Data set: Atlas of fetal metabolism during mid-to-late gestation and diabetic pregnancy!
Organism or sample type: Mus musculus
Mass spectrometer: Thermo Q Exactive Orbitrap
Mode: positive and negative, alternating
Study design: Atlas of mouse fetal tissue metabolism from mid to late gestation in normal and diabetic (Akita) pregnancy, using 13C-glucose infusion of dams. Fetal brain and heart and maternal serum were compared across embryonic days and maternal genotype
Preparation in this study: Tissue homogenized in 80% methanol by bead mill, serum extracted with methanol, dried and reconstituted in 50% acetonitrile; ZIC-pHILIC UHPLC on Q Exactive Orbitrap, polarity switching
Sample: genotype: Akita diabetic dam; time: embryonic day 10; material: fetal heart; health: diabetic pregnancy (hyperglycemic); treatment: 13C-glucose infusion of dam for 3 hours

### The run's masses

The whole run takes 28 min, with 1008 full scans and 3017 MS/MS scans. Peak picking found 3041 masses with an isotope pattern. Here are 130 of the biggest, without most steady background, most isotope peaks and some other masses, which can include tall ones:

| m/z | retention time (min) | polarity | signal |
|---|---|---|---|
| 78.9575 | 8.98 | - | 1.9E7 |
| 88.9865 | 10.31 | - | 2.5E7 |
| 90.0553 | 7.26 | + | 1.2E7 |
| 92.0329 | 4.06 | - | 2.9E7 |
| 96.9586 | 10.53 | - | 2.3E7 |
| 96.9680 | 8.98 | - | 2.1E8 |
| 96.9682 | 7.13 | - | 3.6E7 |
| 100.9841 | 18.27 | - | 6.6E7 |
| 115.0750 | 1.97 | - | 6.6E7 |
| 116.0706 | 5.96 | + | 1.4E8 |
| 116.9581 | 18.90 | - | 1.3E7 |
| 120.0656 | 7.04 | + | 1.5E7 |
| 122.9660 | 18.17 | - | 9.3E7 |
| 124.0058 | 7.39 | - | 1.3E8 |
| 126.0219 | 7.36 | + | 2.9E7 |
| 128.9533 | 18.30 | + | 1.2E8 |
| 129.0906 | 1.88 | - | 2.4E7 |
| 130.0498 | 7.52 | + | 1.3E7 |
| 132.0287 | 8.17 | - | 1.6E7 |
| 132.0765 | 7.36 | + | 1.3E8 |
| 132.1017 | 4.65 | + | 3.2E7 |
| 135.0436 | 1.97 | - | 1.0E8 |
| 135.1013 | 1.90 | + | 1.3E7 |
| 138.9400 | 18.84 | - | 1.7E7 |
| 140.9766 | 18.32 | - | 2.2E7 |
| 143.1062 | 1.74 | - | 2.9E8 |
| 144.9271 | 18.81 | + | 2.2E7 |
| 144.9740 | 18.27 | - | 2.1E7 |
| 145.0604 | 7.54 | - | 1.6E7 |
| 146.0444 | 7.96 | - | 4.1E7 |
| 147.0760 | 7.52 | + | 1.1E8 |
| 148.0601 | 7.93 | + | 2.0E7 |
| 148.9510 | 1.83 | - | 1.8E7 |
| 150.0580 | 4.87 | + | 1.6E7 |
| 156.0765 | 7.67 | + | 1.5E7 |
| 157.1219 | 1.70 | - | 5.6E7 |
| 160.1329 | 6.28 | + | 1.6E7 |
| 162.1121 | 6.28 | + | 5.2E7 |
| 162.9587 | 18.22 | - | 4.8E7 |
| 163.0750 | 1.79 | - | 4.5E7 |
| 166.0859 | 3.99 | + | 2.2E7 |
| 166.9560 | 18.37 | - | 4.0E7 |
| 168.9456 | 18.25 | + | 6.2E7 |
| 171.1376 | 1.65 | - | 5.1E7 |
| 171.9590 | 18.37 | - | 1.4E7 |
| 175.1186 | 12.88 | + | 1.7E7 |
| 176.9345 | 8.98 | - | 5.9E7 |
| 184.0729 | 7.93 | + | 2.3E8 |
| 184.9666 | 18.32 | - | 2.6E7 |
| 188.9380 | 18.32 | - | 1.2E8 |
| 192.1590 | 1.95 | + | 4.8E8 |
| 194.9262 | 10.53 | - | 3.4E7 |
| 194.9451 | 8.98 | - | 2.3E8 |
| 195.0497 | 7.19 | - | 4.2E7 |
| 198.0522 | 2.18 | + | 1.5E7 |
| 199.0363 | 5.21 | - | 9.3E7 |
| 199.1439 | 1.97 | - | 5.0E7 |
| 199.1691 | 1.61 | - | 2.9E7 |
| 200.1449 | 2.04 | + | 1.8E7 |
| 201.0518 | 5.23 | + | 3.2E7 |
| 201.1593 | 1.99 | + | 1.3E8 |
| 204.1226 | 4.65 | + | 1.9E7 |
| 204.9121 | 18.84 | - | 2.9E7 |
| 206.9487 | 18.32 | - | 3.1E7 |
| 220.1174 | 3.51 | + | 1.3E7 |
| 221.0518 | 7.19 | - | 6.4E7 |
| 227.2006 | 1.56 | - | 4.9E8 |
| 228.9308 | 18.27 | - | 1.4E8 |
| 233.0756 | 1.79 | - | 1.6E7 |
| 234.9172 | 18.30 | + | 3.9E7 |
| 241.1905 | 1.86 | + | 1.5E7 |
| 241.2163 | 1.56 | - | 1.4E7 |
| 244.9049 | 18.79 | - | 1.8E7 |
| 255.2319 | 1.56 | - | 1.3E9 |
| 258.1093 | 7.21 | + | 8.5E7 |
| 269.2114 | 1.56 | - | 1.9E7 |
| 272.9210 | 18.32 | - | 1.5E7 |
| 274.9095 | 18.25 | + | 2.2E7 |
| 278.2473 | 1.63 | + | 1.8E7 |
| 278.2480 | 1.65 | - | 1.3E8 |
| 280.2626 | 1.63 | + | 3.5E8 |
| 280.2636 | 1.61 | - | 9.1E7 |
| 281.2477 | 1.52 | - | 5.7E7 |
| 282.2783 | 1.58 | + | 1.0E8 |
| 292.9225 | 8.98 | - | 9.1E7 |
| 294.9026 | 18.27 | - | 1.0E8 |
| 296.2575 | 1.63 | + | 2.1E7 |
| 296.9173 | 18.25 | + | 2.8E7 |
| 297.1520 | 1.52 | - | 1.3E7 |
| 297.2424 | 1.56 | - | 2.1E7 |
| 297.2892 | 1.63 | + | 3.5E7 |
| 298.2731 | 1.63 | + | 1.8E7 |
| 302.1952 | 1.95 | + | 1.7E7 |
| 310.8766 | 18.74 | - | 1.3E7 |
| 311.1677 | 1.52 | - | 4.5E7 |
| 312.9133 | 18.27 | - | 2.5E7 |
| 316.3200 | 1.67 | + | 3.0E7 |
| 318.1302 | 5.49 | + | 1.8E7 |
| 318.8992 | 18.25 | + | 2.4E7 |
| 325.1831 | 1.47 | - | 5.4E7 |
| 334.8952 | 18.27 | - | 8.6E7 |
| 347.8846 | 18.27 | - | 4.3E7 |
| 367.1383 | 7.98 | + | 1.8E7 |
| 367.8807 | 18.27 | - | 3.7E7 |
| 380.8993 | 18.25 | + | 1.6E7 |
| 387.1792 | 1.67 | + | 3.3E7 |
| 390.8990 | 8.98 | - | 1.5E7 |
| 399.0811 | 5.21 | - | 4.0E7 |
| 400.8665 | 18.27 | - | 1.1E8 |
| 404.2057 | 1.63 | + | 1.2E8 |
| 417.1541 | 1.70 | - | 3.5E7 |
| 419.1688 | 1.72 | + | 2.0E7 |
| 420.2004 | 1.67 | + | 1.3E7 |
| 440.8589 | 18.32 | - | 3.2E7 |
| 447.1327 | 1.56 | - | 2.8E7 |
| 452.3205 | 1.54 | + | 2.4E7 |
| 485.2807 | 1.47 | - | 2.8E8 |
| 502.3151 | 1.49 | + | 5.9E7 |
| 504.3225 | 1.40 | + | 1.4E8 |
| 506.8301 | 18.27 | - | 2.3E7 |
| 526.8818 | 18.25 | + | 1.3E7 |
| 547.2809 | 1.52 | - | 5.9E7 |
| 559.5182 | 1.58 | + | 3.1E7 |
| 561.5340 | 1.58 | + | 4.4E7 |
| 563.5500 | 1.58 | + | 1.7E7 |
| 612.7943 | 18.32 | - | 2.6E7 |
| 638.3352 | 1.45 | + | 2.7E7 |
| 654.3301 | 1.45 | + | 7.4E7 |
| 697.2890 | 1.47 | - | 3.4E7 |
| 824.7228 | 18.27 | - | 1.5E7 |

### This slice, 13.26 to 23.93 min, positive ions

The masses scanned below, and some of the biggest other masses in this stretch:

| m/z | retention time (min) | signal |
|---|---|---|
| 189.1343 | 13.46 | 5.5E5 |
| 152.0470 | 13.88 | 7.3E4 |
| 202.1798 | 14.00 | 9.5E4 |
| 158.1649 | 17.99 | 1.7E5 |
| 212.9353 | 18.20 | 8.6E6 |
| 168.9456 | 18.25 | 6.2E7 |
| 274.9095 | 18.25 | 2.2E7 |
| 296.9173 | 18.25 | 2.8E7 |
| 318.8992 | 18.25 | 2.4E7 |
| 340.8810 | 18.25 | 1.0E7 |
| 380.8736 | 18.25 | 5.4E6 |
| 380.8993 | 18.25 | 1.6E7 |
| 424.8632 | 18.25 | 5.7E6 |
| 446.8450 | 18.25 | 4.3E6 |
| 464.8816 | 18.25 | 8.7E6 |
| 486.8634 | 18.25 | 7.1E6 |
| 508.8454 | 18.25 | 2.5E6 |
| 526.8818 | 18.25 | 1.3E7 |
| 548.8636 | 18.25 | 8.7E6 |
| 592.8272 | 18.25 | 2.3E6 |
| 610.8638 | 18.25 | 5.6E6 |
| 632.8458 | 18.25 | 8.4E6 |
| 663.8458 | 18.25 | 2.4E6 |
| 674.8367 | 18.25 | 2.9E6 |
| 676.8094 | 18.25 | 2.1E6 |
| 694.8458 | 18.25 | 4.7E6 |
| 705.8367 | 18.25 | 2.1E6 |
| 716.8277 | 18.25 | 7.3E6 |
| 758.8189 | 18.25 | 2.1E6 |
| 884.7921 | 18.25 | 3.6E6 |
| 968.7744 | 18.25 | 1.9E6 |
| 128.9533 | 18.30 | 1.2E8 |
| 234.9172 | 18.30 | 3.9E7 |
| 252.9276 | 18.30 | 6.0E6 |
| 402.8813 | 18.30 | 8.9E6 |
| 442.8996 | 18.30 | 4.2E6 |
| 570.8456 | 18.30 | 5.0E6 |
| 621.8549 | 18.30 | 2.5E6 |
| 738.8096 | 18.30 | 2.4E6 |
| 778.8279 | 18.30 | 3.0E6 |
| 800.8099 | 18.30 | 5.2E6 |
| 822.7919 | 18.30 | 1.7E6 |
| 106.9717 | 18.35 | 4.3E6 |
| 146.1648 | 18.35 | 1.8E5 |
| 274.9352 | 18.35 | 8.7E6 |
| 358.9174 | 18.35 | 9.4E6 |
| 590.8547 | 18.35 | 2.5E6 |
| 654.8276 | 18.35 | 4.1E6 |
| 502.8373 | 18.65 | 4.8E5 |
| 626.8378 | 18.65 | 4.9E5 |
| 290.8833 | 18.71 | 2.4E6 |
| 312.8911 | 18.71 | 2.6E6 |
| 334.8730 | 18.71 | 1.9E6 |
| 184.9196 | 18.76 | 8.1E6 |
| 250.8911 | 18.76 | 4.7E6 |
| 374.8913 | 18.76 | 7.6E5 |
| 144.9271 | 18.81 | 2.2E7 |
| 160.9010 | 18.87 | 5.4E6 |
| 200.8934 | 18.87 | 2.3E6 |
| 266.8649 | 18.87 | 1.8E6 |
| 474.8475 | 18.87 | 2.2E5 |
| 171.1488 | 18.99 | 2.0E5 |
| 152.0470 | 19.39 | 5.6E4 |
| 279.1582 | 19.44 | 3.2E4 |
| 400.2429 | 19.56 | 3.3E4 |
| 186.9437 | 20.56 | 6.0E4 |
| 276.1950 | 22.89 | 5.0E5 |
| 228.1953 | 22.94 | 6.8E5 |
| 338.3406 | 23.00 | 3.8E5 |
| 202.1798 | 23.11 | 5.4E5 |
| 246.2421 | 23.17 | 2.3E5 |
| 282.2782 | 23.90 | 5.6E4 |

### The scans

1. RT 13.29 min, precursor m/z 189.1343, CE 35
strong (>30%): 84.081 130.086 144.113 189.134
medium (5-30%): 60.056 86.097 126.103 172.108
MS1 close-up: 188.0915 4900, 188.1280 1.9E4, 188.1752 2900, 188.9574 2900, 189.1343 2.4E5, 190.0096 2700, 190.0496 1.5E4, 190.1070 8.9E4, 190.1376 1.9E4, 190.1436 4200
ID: [M+H]+, C7H16N4O2, N=C(N)NCCCCC(N)C(=O)O, Homoarginine [level 2].
Peak assignments: 84.081 C5H10N+ | 86.097 C5H12N+ | 126.103 C6H12N3+ (CH5NO2 lost) | 130.086 C6H12NO2+ (piece *CCCCC(N)C(=O)O) | 144.113 C6H14N3O+ (CH3NO lost) | 172.108 C7H14N3O2+ (NH3 lost) | 189.134 C7H17N4O2+ (precursor)

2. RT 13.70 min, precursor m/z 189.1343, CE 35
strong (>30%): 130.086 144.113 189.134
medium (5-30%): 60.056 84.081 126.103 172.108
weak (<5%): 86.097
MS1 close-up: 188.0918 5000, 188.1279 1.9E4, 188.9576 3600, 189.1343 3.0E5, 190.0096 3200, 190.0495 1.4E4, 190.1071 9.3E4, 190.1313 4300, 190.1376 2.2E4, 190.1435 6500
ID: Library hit: Homoarginine; C7H16N4O2; [M+H]+; N=C(N)NCCCCC(N)C(=O)O.
Peak assignments: 84.081 C5H10N+ | 86.097 C5H12N+ | 126.103 C6H12N3+ (CH5NO2 lost) | 130.086 C6H12NO2+ (piece *CCCCC(N)C(=O)O) | 144.113 C6H14N3O+ (CH3NO lost) | 172.108 C7H14N3O2+ (NH3 lost) | 189.134 C7H17N4O2+ (precursor)

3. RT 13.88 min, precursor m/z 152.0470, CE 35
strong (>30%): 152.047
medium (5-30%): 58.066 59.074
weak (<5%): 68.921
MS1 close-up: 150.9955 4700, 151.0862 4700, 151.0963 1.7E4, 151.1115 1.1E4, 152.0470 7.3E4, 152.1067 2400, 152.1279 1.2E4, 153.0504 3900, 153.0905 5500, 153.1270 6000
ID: Ion formula C6H11KNO+; adduct and structure open. Another ion of the same compound would help confirm this. (p = 0.90).
Peak assignments: 58.066 C3H8N+ (C3H3KO lost) | 152.047 C6H11KNO+ (precursor)

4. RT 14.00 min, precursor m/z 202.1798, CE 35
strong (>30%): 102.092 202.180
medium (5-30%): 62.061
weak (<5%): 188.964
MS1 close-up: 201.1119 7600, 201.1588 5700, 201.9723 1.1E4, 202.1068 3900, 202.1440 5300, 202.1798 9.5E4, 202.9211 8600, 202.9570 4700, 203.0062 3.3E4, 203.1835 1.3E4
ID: Ion formula C11H24NO2+; adduct and structure open. (p = 0.94).
Peak assignments: 62.061 C2H8NO+ | 102.092 C5H12NO+ | 202.180 C11H24NO2+ (precursor)
Chance of each structure for C11H23NO2 [M+H]+: 4-Hydroxy-1-(2-hydroxyethyl)-2,2,6,6-tetramethylpiperidine, CC1(C)CC(O)CC(C)(C)N1CCO (0.35) | none of these (0.65)

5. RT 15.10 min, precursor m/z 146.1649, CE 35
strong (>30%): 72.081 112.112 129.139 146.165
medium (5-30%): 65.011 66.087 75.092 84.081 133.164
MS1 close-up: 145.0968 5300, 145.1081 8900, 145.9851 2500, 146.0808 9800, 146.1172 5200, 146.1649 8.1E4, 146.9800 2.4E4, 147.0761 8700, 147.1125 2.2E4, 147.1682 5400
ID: [M+H]+ of spermidine (C7H19N3); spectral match. NCCCCNCCCN.
Peak assignments: 72.081 C4H10N+ (piece *CCCCN) | 75.092 C3H11N2+ (C4H9N lost) | 129.139 C7H17N2+ (NH3 lost) | 146.165 C7H20N3+ (precursor)

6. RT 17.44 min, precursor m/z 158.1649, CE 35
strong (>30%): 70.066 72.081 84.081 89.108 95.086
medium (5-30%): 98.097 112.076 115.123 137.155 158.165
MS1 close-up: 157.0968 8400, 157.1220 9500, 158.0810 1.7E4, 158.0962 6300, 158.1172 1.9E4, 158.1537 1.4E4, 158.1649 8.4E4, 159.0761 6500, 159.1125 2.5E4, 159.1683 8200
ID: Likely formula C8H19N3 ([M+H]+, ion C8H20N3+). (p = 0.90).
Peak assignments: 70.066 C4H8N+ (C4H12N2 lost) | 72.081 C4H10N+ (C4H10N2 lost) | 84.081 C5H10N+ (C3H10N2 lost) | 89.108 C4H13N2+ (C4H7N lost) | 98.097 C6H12N+ (C2H8N2 lost) | 115.123 C6H15N2+ (C2H5N lost) | 158.165 C8H20N3+ (precursor)
Chance of each structure for C8H19N3 [M+H]+: NCC=CCNCCCCN (in silico) (0.20) | none of these (0.80)

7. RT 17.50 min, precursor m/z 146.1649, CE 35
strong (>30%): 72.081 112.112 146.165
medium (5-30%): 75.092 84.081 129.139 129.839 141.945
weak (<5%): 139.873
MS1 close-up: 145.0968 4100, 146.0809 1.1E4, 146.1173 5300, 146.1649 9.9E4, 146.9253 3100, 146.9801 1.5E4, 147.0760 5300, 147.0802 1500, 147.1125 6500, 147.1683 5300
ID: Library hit: spermidine; C7H19N3; [M+H]+; NCCCCNCCCN. (Organic nitrogen compounds / Organonitrogen compounds).
Peak assignments: 72.081 C4H10N+ (piece *CCCCN) | 75.092 C3H11N2+ (C4H9N lost) | 129.139 C7H17N2+ (NH3 lost) | 146.165 C7H20N3+ (precursor)

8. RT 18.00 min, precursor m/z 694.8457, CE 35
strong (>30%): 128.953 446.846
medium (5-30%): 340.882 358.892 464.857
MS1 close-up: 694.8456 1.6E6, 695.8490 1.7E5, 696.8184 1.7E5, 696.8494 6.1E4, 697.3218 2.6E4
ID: Reads as inorganic or metal-containing ion. (p = 0.80)

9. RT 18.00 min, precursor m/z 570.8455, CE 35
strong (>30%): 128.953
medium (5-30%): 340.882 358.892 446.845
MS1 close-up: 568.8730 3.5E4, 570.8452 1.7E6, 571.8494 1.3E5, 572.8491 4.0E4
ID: Reads as inorganic or metal-containing ion. (p = 0.80)

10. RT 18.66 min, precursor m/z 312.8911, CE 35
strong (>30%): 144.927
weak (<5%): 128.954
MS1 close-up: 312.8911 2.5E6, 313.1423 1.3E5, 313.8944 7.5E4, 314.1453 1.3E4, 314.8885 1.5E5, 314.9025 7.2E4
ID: Reads as inorganic or metal-containing ion. (p = 0.80)

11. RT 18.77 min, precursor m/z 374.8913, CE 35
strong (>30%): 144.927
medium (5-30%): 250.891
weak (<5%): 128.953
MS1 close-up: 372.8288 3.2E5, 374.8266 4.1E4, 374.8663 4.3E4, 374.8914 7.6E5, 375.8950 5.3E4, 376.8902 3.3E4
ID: Reads as inorganic or metal-containing ion. (p = 0.80)

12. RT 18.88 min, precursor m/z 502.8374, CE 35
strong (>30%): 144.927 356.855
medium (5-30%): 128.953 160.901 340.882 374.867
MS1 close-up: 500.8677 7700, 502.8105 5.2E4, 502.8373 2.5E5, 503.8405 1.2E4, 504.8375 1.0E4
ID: Reads as inorganic or metal-containing ion. (p = 0.80)

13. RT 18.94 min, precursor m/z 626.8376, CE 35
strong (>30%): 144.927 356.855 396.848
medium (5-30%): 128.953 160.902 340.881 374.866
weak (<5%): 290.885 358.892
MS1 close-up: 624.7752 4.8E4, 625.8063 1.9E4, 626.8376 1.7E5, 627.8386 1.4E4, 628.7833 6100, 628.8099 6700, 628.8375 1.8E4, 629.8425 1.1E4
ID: Reads as inorganic or metal-containing ion. (p = 0.65)

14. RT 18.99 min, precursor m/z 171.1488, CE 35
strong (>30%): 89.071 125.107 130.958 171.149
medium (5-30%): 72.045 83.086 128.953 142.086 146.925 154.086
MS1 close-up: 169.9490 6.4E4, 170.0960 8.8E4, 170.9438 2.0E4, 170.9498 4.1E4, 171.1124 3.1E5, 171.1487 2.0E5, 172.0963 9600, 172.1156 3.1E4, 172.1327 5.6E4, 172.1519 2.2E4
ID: Likely formula C9H18N2O ([M+H]+, ion C9H19N2O+). (p = 0.93).
Peak assignments: 72.045 C3H6NO+ (C6H13N lost) | 83.086 C6H11+ (C3H8N2O lost) | 89.071 C3H9N2O+ (C6H10 lost) | 125.107 C7H13N2+ (C2H6O lost) | 171.149 C9H19N2O+ (precursor)
Chance of each structure for C9H18N2O [M+H]+: 3-Cyclohexyl-1,1-dimethylurea, CN(C)C(=O)NC1CCCCC1 (0.21) | none of these (0.79)

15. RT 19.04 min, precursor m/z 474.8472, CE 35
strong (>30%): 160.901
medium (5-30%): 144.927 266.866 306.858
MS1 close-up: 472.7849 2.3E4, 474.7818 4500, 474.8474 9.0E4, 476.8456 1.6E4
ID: Reads as inorganic or metal-containing ion. (p = 0.80)

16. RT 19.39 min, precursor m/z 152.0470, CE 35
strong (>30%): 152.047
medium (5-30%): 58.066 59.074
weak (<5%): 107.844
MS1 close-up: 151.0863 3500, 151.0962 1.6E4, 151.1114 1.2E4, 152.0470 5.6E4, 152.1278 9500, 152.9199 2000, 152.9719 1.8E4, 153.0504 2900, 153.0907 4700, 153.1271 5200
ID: Ion formula C6H11KNO+; adduct and structure open. Another ion of the same compound would help confirm this. (p = 0.90).
Peak assignments: 58.066 C3H8N+ (C3H3KO lost) | 152.047 C6H11KNO+ (precursor)

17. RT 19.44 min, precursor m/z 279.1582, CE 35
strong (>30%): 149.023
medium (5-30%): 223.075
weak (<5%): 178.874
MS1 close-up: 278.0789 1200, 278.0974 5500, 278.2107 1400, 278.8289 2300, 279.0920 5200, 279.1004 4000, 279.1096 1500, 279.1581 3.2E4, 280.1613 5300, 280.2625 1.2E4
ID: Ion formula C16H23O4+; adduct and structure open. (p = 1.00). Class: Benzene and substituted derivatives.
Peak assignments: 149.023 C8H5O3+
Chance of each structure for C16H22O4 [M+H]+: Dibutyl phthalate, CCCCOC(=O)c1ccccc1C(=O)OCCCC (0.27) | Diisobutyl phthalate, CC(C)COC(=O)c1ccccc1C(=O)OCC(C)C (0.07) | Octyl hydrogen phthalate, CCCCCCCCOC(=O)c1ccccc1C(=O)O (0.05) | none of these (0.61)

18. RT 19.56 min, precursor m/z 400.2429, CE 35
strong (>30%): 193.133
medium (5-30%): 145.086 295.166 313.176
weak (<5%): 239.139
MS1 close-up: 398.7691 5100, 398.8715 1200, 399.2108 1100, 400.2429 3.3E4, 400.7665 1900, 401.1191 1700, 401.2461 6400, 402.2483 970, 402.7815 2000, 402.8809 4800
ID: Candidate ion formulas, none certain: C19H34N3O6+, score 0.70. If right, neutral C19H33N3O6, [M+H]+. If C19H34N3O6+: fragments: 313.176 C15H25N2O5+, 295.166 C15H23N2O4+, 239.139 C12H19N2O3+, 193.133 C11H17N2O+, 145.086 C7H13O3+. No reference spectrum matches.

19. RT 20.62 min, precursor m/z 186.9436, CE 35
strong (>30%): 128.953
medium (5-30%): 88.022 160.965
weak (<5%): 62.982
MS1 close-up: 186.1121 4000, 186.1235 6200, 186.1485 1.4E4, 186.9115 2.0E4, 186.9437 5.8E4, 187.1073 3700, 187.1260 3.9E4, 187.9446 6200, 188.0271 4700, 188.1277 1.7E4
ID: Reads as inorganic or metal-containing ion. (p = 0.80) The spectrum may be mixed.

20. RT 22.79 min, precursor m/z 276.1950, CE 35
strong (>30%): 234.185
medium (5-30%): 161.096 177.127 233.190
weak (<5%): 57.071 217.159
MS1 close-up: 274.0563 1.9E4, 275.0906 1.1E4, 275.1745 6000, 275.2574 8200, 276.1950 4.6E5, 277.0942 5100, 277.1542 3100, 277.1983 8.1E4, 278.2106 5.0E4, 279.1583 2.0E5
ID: Ion formula C17H26NO2+; adduct and structure open. (p = 0.93).
Peak assignments: 57.071 C4H9+ | 161.096 C11H13O+ | 177.127 C12H17O+ (C5H9NO lost) | 217.159 C15H21O+ (C2H5NO lost) | 233.190 C16H25O+ (HNCO lost) | 234.185 C15H24NO+ (C2H2O lost)
Chance of each structure for C17H25NO2 [M+H]+: CC(C)(C)c1cc(C2CC(=O)N2)cc(C(C)(C)C)c1O (in silico) (0.10) | 3-(3,5-ditert-butyl-2-hydroxyphenyl)prop-2-enamide, CC(C)(C)c1cc(C=CC(N)=O)c(O)c(C(C)(C)C)c1 (0.03) | none of these (0.87)

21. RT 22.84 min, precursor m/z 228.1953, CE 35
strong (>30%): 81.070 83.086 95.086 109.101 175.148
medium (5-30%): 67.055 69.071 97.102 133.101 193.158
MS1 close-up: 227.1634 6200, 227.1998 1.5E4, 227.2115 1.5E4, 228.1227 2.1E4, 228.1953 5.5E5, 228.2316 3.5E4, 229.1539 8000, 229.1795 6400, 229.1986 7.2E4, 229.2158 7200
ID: Ion formula C13H26NO2+; adduct and structure open. (p = 1.00). Class: Fatty Acyls.
Peak assignments: 67.055 C5H7+ | 69.071 C5H9+ | 81.070 C6H9+ | 83.086 C6H11+ | 95.086 C7H11+ | 97.102 C7H13+ | 109.101 C8H13+ | 133.101 C10H13+ | 175.148 C13H19+ (2 H2O + NH3 lost) | 193.158 C13H21O+ (H2O + NH3 lost)

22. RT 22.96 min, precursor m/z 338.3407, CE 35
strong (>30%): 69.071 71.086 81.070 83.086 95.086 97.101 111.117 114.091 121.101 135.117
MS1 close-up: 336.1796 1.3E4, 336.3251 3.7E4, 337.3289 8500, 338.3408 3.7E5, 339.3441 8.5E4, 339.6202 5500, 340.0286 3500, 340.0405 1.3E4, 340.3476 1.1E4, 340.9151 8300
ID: Lipid FA 22:1 amide (C22H43NO, [M+H]+), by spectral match.
Peak assignments: 69.071 C5H9+ | 71.086 C5H11+ | 81.070 C6H9+ | 83.086 C6H11+ | 95.086 C7H11+ | 97.101 C7H13+ | 111.117 C8H15+ | 114.091 C6H12NO+ | 121.101 C9H13+ | 135.117 C10H15+

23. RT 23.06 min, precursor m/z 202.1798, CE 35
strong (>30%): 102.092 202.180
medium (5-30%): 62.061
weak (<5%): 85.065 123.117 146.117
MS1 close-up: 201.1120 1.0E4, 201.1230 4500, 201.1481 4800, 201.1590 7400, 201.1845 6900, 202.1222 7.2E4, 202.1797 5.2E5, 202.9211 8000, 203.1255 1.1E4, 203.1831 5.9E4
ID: [M+H]+, C11H23NO2, CC1(C)CC(O)CC(C)(C)N1CCO, 4-Hydroxy-1-(2-hydroxyethyl)-2,2,6,6-tetramethylpiperidine [level 2].
Peak assignments: 62.061 C2H8NO+ | 85.065 C5H9O+ | 102.092 C5H12NO+ | 123.117 C9H15+ | 146.117 C7H16NO2+ (C4H8 lost) | 202.180 C11H24NO2+ (precursor)

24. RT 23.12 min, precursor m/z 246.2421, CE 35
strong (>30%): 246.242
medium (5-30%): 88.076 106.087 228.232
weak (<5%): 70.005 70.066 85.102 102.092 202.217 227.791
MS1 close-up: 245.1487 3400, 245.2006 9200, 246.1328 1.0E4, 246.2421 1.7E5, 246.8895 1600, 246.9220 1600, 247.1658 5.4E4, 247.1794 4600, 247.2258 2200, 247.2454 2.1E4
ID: Ion formula C14H32NO2+; adduct and structure open. (p = 1.00).
Peak assignments: 85.102 C6H13+ | 202.217 C12H28NO+ (C2H4O lost) | 228.232 C14H30NO+ (H2O lost) | 246.242 C14H32NO2+ (precursor)

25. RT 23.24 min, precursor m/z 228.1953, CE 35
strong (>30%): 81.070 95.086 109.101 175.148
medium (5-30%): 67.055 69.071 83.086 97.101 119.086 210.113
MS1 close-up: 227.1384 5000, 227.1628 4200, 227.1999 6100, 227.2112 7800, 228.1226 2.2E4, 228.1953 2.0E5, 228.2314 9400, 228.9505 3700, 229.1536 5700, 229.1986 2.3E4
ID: Ion formula C13H26NO2+; adduct and structure open. (p = 1.00). Class: Fatty Acyls.
Peak assignments: 67.055 C5H7+ | 69.071 C5H9+ | 81.070 C6H9+ | 83.086 C6H11+ | 95.086 C7H11+ | 97.101 C7H13+ | 109.101 C8H13+ | 119.086 C9H11+ | 175.148 C13H19+ (2 H2O + NH3 lost)

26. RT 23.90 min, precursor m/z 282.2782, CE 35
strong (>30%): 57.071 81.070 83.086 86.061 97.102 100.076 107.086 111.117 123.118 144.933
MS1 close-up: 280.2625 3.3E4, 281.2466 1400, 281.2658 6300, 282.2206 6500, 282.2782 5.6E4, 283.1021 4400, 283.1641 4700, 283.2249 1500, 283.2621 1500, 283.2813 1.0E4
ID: Ion formula C18H36NO+; adduct and structure open. (p = 0.99).
Peak assignments: 57.071 C4H9+ | 81.070 C6H9+ | 83.086 C6H11+ | 86.061 C4H8NO+ | 97.102 C7H13+ | 100.076 C5H10NO+ | 107.086 C8H11+ | 111.117 C8H15+ | 123.118 C9H15+

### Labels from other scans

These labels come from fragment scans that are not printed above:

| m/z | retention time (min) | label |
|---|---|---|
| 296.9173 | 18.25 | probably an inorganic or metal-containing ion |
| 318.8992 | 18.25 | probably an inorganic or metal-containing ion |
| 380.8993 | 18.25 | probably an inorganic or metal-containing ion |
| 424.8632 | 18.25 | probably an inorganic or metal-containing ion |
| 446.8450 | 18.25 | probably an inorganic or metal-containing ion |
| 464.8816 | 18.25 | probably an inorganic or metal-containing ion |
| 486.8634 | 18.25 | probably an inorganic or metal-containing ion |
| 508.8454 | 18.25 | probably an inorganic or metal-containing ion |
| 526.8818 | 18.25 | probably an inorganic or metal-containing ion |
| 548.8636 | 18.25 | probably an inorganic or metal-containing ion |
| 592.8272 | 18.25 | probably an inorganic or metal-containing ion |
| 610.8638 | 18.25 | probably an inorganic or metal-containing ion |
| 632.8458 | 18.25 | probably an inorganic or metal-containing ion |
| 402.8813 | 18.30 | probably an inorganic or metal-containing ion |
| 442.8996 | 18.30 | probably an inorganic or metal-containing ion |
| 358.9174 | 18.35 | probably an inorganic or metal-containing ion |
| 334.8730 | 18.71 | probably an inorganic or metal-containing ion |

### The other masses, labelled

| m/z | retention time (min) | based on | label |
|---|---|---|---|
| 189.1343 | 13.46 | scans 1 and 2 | putatively Homoarginine, C7H16N4O2 [M+H]+ |
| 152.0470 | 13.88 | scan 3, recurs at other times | probably C6H11KNO+ (perhaps background, or a peak's tail) |
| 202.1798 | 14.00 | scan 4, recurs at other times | C11H24NO2+ (perhaps background, or a peak's tail) |
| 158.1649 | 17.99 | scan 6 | probably C8H19N3 [M+H]+ |
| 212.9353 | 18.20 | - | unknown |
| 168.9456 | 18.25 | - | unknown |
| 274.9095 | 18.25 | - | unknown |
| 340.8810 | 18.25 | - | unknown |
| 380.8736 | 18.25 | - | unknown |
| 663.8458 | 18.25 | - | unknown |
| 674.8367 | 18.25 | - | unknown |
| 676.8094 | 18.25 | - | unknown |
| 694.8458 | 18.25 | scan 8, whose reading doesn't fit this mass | unknown |
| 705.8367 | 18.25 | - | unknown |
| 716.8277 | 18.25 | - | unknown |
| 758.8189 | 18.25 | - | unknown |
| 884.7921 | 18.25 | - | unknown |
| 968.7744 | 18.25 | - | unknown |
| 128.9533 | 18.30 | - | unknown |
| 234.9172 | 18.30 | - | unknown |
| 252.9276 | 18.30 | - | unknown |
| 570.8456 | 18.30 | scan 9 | probably an inorganic or metal-containing ion |
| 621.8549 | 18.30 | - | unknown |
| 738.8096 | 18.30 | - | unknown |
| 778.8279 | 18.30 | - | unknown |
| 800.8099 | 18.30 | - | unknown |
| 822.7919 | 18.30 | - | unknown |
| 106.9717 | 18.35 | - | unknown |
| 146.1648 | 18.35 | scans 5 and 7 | putatively spermidine, C7H19N3 [M+H]+ |
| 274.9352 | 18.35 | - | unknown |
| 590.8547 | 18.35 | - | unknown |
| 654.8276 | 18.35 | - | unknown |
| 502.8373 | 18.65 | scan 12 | probably an inorganic or metal-containing ion |
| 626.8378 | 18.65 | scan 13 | probably an inorganic or metal-containing ion |
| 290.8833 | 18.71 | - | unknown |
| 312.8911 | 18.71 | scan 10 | probably an inorganic or metal-containing ion |
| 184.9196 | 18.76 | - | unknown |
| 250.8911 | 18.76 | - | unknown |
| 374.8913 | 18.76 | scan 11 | probably an inorganic or metal-containing ion |
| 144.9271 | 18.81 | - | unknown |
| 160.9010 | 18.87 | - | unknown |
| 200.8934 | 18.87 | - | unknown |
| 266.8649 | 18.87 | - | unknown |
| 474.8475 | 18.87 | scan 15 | probably an inorganic or metal-containing ion |
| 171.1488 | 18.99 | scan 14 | probably C9H18N2O [M+H]+ |
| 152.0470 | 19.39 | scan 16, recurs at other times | probably C6H11KNO+ (perhaps background, or a peak's tail) |
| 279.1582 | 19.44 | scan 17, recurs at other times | C16H23O4+ (perhaps background, or a peak's tail) |
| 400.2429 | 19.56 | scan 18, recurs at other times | unknown (perhaps background, or a peak's tail) |
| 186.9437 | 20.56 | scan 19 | probably an inorganic or metal-containing ion |
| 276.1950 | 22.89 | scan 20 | C17H26NO2+ |
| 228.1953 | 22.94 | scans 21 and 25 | C13H26NO2+ |
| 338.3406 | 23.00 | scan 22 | putatively FA 22:1 amide, C22H43NO [M+H]+, usually a lab contaminant |
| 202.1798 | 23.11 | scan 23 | putatively 4-Hydroxy-1-(2-hydroxyethyl)-2,2,6,6-tetramethylpiperidine, C11H23NO2 [M+H]+, usually a lab contaminant |
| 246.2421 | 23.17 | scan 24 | C14H32NO2+ |
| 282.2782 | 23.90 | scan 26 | C18H36NO+ |